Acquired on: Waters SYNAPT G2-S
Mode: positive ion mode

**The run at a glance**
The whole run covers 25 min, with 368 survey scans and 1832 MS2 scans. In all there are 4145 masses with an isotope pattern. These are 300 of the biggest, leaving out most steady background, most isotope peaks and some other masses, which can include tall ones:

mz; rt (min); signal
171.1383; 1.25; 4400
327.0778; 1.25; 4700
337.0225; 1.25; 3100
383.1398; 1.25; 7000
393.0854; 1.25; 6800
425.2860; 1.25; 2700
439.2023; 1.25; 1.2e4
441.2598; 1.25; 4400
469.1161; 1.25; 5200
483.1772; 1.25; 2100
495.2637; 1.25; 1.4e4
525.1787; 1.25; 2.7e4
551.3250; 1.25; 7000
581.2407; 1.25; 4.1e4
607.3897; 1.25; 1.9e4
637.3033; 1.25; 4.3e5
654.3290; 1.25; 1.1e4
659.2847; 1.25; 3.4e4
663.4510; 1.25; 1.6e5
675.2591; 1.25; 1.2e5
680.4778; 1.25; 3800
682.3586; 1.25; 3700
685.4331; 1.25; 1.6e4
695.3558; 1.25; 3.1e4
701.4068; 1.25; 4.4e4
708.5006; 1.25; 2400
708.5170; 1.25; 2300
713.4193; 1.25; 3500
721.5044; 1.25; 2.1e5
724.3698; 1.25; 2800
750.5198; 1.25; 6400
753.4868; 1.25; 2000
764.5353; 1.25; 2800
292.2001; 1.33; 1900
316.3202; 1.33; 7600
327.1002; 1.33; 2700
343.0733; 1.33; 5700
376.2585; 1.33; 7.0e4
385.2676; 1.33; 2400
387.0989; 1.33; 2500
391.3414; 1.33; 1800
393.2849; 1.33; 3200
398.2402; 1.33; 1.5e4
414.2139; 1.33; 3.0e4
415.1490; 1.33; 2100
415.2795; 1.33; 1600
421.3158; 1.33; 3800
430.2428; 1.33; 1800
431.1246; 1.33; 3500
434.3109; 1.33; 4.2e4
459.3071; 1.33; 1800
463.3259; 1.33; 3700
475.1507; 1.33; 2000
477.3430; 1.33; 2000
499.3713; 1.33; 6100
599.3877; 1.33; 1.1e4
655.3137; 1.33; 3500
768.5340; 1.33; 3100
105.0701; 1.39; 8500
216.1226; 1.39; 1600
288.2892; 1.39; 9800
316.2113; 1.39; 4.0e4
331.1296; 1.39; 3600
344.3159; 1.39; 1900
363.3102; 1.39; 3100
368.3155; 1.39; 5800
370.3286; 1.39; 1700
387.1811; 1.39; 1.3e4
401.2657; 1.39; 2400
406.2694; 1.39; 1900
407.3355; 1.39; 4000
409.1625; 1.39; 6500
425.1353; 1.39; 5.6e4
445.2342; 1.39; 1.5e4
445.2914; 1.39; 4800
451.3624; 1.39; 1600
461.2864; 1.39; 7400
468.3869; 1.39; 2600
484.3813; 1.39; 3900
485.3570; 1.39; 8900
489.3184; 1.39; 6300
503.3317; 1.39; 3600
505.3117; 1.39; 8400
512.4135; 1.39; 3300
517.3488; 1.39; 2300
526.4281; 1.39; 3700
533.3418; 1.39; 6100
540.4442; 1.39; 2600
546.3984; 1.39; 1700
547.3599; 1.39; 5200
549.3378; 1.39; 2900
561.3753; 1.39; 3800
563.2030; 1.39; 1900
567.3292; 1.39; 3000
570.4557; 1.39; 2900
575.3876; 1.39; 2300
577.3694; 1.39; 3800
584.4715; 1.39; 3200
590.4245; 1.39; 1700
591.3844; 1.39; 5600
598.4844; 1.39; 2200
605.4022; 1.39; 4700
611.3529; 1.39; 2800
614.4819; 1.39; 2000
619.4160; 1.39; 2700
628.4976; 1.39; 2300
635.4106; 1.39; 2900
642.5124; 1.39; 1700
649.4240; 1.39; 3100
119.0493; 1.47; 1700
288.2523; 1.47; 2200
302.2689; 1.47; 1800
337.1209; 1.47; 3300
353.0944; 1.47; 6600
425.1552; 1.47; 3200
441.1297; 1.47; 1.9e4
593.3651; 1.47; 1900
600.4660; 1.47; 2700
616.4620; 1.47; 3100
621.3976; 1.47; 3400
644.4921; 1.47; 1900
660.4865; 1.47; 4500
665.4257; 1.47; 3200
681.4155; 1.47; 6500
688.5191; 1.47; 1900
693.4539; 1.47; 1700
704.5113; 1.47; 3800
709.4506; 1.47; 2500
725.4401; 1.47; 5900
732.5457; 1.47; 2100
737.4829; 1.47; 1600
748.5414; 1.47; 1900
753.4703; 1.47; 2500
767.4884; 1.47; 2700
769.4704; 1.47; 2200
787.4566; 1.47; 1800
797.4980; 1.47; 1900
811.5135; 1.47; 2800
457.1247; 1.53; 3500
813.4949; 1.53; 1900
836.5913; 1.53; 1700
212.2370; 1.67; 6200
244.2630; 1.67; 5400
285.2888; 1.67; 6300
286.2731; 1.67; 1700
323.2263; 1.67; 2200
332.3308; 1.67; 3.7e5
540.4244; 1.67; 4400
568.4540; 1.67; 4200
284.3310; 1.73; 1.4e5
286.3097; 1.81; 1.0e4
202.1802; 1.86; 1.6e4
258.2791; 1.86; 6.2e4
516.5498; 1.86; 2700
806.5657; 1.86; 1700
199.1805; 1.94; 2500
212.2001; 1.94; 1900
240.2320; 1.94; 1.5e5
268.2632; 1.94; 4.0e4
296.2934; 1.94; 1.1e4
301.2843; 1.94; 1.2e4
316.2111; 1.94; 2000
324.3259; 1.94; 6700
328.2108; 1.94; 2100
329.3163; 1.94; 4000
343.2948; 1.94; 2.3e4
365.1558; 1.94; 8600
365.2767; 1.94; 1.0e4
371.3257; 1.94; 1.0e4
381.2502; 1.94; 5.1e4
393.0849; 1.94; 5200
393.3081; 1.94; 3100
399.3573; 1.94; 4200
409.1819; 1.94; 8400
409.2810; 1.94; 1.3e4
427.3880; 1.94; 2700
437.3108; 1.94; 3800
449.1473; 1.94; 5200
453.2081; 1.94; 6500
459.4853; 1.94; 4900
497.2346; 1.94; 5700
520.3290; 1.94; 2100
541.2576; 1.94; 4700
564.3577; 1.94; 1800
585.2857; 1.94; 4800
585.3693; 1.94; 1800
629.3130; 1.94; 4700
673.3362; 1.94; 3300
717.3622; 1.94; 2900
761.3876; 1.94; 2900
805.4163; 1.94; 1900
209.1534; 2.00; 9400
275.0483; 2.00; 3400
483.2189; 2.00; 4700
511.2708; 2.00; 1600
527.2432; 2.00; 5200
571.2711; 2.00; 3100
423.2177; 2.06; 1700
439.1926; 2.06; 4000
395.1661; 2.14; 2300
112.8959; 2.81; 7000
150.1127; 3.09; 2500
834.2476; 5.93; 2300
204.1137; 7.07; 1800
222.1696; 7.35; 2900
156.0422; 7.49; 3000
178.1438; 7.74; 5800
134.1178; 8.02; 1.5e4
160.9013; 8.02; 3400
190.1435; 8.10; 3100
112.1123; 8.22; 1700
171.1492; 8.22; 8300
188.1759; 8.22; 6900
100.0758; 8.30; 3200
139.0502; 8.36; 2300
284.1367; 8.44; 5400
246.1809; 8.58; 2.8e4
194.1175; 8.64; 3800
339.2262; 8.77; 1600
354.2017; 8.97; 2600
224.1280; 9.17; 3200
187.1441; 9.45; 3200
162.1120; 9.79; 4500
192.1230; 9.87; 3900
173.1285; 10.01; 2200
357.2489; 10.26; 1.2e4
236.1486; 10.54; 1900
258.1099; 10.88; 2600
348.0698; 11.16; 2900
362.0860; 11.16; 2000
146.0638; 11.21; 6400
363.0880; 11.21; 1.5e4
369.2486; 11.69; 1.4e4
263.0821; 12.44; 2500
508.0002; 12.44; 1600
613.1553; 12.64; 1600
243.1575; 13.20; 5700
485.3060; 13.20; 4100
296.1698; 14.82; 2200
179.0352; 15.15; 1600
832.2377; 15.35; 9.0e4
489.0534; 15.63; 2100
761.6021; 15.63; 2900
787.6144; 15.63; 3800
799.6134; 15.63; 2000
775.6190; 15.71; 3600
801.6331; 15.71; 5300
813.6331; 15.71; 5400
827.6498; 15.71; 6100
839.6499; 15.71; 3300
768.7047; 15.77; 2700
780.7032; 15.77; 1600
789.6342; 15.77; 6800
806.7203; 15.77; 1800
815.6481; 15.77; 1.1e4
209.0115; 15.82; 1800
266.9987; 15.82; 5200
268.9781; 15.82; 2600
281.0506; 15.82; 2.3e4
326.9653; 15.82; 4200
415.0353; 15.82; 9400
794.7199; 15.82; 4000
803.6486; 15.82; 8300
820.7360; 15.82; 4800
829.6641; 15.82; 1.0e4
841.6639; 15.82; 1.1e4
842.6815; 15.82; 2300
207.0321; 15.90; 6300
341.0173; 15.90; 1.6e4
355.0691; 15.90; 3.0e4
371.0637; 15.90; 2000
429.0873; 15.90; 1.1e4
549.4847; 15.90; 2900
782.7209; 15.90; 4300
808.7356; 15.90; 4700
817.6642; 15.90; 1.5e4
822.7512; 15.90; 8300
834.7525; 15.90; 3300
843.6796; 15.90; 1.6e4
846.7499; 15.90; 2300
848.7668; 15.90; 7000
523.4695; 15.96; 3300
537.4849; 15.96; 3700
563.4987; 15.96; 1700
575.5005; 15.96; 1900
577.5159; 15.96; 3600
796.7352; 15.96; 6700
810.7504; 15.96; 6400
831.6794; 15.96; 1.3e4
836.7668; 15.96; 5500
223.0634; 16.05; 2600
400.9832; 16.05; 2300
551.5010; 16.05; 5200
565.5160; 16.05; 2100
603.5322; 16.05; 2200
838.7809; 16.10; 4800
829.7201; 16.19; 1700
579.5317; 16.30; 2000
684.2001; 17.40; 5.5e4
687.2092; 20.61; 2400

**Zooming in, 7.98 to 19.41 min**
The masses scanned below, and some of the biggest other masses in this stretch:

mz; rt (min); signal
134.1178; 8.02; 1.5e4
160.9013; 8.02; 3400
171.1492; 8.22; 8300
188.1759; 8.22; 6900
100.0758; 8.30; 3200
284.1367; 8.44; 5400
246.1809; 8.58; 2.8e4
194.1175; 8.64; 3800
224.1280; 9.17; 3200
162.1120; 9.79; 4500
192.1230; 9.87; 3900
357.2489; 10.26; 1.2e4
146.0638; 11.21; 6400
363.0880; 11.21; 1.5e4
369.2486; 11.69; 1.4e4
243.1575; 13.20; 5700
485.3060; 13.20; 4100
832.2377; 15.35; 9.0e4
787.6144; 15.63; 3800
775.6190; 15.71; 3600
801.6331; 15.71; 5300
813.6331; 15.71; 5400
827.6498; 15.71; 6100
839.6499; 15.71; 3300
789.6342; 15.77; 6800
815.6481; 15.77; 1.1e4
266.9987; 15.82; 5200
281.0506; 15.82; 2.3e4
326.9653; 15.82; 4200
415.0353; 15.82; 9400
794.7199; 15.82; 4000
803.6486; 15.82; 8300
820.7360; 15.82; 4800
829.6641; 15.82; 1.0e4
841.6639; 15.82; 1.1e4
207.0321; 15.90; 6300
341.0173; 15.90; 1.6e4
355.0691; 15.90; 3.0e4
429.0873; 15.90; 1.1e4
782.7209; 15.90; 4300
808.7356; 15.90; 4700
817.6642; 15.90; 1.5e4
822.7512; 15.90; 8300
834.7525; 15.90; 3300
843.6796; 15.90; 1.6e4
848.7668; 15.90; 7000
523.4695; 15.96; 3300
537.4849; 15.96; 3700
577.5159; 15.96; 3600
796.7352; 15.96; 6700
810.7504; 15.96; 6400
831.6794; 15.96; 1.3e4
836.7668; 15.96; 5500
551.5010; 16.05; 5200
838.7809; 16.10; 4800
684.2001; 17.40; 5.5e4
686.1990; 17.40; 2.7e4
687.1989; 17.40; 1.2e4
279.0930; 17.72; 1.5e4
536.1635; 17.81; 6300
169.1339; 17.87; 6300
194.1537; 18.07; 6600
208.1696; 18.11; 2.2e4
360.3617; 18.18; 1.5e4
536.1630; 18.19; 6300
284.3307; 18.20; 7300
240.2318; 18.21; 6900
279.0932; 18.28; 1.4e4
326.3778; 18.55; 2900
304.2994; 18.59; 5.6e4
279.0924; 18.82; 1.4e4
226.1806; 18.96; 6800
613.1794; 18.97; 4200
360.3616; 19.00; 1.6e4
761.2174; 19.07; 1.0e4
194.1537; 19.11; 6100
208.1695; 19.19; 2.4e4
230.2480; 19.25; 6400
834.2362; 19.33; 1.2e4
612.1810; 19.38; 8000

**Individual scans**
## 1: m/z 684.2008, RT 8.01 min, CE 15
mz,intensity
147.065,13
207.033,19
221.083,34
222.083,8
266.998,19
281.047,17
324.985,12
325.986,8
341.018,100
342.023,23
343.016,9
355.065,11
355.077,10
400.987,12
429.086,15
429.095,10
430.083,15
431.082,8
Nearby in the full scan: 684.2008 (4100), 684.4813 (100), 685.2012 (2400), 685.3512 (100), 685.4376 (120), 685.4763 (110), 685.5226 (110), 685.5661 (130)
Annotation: Likely siloxane background ion.

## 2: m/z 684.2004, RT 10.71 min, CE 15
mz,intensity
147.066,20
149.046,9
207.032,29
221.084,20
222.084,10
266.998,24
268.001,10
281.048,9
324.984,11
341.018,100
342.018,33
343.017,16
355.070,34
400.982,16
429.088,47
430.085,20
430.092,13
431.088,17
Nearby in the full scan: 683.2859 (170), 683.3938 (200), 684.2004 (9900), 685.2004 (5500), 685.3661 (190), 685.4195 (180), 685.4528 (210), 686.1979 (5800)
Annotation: Likely siloxane background ion.

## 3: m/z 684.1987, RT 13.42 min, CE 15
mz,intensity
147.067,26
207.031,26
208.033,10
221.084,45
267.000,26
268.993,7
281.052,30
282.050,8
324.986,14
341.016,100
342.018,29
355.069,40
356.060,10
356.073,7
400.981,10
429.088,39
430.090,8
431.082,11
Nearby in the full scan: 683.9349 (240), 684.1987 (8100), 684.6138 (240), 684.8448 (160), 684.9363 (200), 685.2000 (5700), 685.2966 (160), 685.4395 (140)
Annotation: Fragments with one fitting formula: 147.067 C7H7N4+. No confident formula. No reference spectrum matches.

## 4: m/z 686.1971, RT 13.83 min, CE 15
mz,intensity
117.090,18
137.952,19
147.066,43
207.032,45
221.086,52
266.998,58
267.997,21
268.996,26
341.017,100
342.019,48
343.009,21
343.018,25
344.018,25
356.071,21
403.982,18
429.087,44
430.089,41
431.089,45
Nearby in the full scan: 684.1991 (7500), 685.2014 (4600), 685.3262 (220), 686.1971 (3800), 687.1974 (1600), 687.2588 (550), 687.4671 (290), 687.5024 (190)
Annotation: Fragments with one fitting formula: 147.066 C7H7N4+. No confident formula. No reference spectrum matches.

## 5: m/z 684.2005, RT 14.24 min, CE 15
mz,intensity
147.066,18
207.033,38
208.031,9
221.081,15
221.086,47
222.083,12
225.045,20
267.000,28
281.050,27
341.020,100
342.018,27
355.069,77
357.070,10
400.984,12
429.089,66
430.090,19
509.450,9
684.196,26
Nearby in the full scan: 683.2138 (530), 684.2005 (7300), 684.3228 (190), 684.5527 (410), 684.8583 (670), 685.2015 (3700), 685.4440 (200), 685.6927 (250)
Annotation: Fragments with one fitting formula: 147.066 C7H7N4+. No confident formula. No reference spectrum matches.

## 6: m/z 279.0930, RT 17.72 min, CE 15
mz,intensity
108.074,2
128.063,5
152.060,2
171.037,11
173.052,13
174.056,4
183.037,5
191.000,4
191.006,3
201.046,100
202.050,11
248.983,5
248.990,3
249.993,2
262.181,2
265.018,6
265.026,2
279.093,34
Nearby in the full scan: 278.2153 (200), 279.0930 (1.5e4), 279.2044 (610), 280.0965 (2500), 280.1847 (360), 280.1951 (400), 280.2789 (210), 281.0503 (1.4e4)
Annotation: [M+H]+ of C18H15OP; best candidate, uncertain: Triphenylphosphine oxide, O=P(c1ccccc1)(c1ccccc1)c1ccccc1. Class: Benzene and substituted derivatives. A better scan would help confirm this.
Peaks: 201.046 = C12H10OP+ (loss of C6H6); 279.093 = precursor
Candidates for C18H15OP [M+H]+, with the chance of each: Triphenylphosphine oxide, O=P(c1ccccc1)(c1ccccc1)c1ccccc1: 0.54; something else: 0.46

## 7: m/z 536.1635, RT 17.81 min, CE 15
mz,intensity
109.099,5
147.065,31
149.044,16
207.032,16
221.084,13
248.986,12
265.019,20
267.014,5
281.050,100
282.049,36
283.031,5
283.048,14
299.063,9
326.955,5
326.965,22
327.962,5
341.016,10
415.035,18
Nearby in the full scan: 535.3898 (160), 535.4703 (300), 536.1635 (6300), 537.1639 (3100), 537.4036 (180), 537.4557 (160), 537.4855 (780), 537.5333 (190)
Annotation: Likely siloxane background ion.

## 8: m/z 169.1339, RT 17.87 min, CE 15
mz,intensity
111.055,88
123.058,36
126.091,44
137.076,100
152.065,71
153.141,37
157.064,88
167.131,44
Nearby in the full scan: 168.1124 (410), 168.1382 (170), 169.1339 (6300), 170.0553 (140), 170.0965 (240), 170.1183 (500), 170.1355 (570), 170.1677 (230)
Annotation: Ion formula probably C9H17N2O+. A better scan would help confirm this. Some main peaks are unassigned, so the spectrum may be mixed.

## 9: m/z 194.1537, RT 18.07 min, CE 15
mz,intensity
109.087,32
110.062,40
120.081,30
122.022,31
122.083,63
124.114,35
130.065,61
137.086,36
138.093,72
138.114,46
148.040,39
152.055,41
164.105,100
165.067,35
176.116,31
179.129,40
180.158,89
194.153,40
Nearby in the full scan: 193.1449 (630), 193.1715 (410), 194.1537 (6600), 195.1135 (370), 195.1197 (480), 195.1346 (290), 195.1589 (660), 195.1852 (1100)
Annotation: Ion formula probably C12H20NO+. A better scan would help confirm this. Some main peaks are unassigned, so the spectrum may be mixed.

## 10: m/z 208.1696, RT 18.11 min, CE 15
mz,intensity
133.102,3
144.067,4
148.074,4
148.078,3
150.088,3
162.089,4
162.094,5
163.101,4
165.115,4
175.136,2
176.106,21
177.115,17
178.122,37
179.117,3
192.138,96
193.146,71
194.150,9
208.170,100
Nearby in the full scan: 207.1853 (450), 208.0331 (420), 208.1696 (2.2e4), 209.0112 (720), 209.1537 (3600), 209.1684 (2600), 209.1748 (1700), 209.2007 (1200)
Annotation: Ion formula probably C13H22NO+.
Peaks: 178.122 = C11H16NO+ (loss of C2H6); 192.138 = C12H18NO+ (loss of CH4); 193.146 = C12H19NO+•; 208.170 = precursor
Candidates for C13H21NO [M+H]+, with the chance of each: CC(C)(C)c1ccc(O)c(C(C)(C)C)n1 (in silico): 0.13; something else: 0.87

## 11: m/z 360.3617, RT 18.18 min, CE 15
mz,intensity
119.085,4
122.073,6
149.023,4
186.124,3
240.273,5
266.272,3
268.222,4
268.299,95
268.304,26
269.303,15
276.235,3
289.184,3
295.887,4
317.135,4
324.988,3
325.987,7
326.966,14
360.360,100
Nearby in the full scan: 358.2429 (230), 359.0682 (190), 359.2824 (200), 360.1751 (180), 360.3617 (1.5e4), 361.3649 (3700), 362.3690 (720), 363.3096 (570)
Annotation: Composition C25H46N+; not identified further.

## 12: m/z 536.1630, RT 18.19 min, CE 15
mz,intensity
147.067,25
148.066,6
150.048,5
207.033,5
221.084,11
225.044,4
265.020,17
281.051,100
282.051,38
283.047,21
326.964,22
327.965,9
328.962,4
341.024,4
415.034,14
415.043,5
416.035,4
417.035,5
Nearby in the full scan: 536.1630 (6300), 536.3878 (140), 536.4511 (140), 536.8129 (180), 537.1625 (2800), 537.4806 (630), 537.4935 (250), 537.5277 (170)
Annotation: Likely siloxane background ion.

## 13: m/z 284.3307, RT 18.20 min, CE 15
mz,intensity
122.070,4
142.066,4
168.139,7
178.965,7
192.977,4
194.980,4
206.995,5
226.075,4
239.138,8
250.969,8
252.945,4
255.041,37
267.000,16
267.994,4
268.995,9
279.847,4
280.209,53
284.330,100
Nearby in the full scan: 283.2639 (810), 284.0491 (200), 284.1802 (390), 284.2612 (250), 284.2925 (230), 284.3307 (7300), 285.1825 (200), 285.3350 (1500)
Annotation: Ion formula probably C19H42N+. Some main peaks are unassigned, so the spectrum may be mixed.

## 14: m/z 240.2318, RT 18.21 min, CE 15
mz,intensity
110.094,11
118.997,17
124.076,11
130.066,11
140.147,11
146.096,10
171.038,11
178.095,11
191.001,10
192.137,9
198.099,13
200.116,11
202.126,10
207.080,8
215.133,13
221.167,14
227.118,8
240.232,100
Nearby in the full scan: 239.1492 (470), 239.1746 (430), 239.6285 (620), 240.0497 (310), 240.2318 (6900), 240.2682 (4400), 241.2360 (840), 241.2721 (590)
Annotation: No confident formula. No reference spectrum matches. The spectrum may be mixed.

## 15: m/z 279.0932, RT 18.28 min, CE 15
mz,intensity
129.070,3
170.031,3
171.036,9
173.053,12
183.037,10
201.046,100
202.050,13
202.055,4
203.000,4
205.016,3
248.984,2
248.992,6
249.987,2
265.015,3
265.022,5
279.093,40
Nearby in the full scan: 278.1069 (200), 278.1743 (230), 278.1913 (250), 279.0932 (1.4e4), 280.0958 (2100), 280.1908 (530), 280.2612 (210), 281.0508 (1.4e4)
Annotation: [M+H]+ of C18H15OP; best candidate, uncertain: Triphenylphosphine oxide, O=P(c1ccccc1)(c1ccccc1)c1ccccc1. Class: Benzene and substituted derivatives. A better scan would help confirm this.
Peaks: 201.046 = C12H10OP+ (loss of C6H6); 279.093 = precursor
Candidates for C18H15OP [M+H]+, with the chance of each: Triphenylphosphine oxide, O=P(c1ccccc1)(c1ccccc1)c1ccccc1: 0.69; something else: 0.31

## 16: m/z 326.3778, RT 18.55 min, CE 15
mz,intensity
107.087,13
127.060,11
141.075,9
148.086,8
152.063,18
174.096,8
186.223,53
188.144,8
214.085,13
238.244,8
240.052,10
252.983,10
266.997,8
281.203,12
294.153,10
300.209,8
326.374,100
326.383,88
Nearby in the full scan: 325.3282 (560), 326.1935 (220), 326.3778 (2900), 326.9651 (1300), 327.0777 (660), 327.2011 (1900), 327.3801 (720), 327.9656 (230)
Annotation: Ion formula probably C22H48N+. A better scan would help confirm this. The spectrum may be mixed.

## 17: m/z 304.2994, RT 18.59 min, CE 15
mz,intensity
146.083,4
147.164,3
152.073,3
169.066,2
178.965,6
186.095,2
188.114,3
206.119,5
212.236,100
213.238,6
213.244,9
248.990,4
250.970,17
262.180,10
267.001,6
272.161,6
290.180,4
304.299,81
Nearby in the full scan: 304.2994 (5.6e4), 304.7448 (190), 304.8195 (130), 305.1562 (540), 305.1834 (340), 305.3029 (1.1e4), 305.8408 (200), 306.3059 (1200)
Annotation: [M]+ of C21H38N; a weak lead is Benzododecinium, CCCCCCCCCCCC[N+](C)(C)Cc1ccccc1 or something close to it. Class: Benzene and substituted derivatives. A better scan would help confirm this.
Peaks: 212.236 = C14H30N+ (loss of C7H8); 304.299 = precursor

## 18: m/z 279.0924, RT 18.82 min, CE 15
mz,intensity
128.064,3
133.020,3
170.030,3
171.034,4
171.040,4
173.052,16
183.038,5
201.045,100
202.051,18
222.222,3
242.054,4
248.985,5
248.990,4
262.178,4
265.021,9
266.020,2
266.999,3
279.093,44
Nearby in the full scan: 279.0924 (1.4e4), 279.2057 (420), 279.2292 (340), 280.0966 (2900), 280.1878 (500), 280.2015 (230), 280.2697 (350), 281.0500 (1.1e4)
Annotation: [M+H]+ of C18H15OP; best candidate, uncertain: Triphenylphosphine oxide, O=P(c1ccccc1)(c1ccccc1)c1ccccc1. Class: Benzene and substituted derivatives. A better scan would help confirm this.
Peaks: 201.045 = C12H10OP+ (loss of C6H6); 279.093 = precursor
Candidates for C18H15OP [M+H]+, with the chance of each: Triphenylphosphine oxide, O=P(c1ccccc1)(c1ccccc1)c1ccccc1: 0.70; something else: 0.30

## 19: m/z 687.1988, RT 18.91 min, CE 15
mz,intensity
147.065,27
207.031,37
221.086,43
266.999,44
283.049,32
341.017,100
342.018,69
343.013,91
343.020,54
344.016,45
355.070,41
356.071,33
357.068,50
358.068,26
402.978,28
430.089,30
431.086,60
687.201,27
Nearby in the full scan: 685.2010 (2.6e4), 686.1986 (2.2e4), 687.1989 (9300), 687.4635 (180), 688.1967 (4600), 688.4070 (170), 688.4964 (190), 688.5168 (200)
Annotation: Fragments with one fitting formula: 147.065 C6H11O4+. No confident formula. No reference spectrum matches.

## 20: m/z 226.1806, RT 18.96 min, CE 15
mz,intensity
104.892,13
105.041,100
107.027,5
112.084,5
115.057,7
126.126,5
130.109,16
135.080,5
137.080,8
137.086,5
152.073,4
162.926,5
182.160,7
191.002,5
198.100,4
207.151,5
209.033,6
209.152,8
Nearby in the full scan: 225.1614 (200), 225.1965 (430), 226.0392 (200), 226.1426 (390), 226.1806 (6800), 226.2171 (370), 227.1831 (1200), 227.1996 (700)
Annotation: Composition C13H24NO2+; not identified further. A better scan would help confirm this. Some main peaks are unassigned, so the spectrum may be mixed.

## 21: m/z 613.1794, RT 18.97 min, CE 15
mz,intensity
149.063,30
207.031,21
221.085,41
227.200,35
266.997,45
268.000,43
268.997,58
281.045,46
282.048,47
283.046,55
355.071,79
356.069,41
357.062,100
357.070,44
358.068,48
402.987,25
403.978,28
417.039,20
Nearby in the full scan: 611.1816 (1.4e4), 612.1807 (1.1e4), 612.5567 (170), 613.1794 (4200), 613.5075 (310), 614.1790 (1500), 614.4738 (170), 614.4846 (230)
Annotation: No confident formula. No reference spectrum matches.

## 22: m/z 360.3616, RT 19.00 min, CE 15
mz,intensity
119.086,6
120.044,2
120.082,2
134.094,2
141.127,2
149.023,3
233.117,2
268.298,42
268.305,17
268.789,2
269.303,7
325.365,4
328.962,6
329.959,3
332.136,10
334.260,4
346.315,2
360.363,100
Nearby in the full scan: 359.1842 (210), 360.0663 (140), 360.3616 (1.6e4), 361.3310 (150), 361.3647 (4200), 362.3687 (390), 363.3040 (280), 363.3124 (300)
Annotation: Composition C25H46N+; not identified further.

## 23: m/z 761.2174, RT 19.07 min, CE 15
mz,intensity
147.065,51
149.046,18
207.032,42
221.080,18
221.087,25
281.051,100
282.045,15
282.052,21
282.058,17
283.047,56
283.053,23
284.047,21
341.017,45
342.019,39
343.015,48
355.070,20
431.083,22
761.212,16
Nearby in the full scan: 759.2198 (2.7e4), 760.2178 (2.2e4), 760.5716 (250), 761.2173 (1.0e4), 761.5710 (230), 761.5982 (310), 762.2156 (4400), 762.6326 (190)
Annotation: Fragments with one fitting formula: 149.046 C6H5N4O+, 147.065 C6H11O4+. No confident formula. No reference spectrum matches.

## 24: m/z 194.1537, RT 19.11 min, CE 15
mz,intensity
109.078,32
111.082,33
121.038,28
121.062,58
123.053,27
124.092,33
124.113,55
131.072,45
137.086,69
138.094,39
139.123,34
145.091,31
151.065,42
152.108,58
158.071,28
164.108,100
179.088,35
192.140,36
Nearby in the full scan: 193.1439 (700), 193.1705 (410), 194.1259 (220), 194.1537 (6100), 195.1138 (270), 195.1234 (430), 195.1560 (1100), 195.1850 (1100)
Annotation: Ion formula probably C12H20NO+. Some main peaks are unassigned, so the spectrum may be mixed.

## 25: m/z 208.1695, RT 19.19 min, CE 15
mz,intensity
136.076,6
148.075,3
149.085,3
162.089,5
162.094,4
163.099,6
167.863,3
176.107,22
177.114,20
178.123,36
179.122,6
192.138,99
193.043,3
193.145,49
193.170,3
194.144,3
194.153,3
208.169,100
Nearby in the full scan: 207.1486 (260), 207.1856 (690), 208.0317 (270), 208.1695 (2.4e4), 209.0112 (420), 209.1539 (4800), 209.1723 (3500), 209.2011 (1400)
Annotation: Ion formula probably C13H22NO+.
Peaks: 136.076 = C8H10NO+ (loss of C5H12); 178.123 = C11H16NO+ (loss of C2H6); 192.138 = C12H18NO+ (loss of CH4); 193.145 = C12H19NO+•; 208.169 = precursor
Candidates for C13H21NO [M+H]+, with the chance of each: CC(C)(C)c1ccc(O)c(C(C)(C)C)n1 (in silico): 0.13; something else: 0.87

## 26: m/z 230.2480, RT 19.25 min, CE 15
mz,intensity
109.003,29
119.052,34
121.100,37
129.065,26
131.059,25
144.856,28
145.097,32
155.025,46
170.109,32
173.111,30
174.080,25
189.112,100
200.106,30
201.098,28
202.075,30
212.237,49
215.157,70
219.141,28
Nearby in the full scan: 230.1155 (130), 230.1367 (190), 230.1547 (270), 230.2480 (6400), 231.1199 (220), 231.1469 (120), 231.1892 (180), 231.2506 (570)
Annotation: Ion formula probably C14H32NO+. A better scan would help confirm this. Some main peaks are unassigned, so the spectrum may be mixed.

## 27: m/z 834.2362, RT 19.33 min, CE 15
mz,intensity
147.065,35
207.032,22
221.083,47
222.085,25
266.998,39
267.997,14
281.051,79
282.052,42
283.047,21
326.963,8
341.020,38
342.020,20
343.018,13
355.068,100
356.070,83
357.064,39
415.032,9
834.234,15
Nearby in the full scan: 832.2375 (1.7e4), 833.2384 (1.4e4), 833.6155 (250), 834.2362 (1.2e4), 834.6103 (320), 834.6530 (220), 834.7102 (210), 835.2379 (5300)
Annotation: Fragments with one fitting formula: 147.065 C6H11O4+. No confident formula. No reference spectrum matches.

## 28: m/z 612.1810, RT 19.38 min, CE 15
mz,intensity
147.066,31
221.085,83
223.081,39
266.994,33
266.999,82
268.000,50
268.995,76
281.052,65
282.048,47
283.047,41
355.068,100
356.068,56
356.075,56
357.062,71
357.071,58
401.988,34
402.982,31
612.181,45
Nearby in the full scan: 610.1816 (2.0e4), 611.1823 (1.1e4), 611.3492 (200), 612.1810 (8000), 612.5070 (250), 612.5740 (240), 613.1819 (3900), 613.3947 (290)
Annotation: Fragments with one fitting formula: 147.066 C7H7N4+. No confident formula. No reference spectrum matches.

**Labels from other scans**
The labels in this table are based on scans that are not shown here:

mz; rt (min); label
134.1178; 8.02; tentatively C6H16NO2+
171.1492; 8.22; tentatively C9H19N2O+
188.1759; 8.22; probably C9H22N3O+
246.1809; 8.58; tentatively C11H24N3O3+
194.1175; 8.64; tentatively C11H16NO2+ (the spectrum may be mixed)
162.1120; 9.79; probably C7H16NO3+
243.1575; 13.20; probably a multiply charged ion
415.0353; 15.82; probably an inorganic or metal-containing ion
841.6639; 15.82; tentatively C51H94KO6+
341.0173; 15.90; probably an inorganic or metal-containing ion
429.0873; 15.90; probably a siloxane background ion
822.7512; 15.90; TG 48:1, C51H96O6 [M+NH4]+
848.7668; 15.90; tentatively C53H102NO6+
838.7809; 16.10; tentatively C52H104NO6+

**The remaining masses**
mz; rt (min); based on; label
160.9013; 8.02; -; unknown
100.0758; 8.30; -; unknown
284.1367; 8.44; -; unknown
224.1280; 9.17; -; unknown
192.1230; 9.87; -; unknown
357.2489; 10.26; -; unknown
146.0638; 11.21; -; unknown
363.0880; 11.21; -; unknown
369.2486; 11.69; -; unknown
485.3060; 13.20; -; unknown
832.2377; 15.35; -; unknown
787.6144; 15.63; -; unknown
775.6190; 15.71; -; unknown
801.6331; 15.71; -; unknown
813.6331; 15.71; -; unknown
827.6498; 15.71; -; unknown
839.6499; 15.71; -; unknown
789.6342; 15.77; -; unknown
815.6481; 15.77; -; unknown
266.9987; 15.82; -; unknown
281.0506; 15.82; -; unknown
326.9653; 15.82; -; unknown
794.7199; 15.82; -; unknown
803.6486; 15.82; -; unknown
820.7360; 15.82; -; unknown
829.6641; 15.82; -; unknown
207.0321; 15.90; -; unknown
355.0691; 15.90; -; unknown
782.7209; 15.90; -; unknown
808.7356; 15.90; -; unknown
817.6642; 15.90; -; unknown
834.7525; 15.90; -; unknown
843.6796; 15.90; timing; probably [M+K]+ of the molecule that gives 822.7512 (TG 48:1)
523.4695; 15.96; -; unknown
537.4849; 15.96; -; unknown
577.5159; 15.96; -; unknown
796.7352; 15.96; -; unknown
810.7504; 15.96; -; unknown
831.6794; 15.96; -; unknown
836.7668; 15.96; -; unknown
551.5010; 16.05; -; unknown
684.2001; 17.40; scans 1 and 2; probably a siloxane background ion
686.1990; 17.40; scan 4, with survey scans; probably an isotope peak of 684.2001
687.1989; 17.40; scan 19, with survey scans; probably an isotope peak of 684.2001
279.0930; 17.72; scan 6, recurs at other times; tentatively Triphenylphosphine oxide, C18H15OP [M+H]+, usually a lab contaminant (perhaps background, or a peak's tail)
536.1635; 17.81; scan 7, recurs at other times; probably a siloxane background ion (perhaps background, or a peak's tail)
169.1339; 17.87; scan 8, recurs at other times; tentatively C9H17N2O+ (the spectrum may be mixed) (perhaps background, or a peak's tail)
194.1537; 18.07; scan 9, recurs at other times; tentatively C12H20NO+ (the spectrum may be mixed) (perhaps background, or a peak's tail)
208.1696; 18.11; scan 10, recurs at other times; tentatively C13H22NO+ (perhaps background, or a peak's tail)
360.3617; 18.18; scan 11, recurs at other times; probably C25H46N+ (perhaps background, or a peak's tail)
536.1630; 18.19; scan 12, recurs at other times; probably a siloxane background ion (perhaps background, or a peak's tail)
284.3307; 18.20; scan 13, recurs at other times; tentatively C19H42N+ (the spectrum may be mixed) (perhaps background, or a peak's tail)
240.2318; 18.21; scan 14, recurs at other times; unknown (perhaps background, or a peak's tail)
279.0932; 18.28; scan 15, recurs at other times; tentatively Triphenylphosphine oxide, C18H15OP [M+H]+, usually a lab contaminant (perhaps background, or a peak's tail)
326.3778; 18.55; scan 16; tentatively C22H48N+ (the spectrum may be mixed)
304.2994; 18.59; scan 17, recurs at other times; tentatively Benzododecinium or an isomer, C21H38N [M]+, usually a lab contaminant (perhaps background, or a peak's tail)
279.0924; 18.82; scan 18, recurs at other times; tentatively Triphenylphosphine oxide, C18H15OP [M+H]+, usually a lab contaminant (perhaps background, or a peak's tail)
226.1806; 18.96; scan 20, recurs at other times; probably C13H24NO2+ (the spectrum may be mixed) (perhaps background, or a peak's tail)
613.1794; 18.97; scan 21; unknown
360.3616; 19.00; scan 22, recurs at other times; probably C25H46N+ (perhaps background, or a peak's tail)
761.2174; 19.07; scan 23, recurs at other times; unknown (perhaps background, or a peak's tail)
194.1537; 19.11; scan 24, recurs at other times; tentatively C12H20NO+ (the spectrum may be mixed) (perhaps background, or a peak's tail)
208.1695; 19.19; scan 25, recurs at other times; tentatively C13H22NO+ (perhaps background, or a peak's tail)
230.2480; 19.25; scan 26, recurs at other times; tentatively C14H32NO+ (the spectrum may be mixed) (perhaps background, or a peak's tail)
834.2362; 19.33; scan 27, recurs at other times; unknown (perhaps background, or a peak's tail)
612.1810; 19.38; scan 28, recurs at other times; unknown (perhaps background, or a peak's tail)

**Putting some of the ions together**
- At 15.90 min, 2 masses probably come from one molecule, TG 48:1 (C51H96O6): 822.7512 [M+NH4]+ and 843.6796 [M+K]+.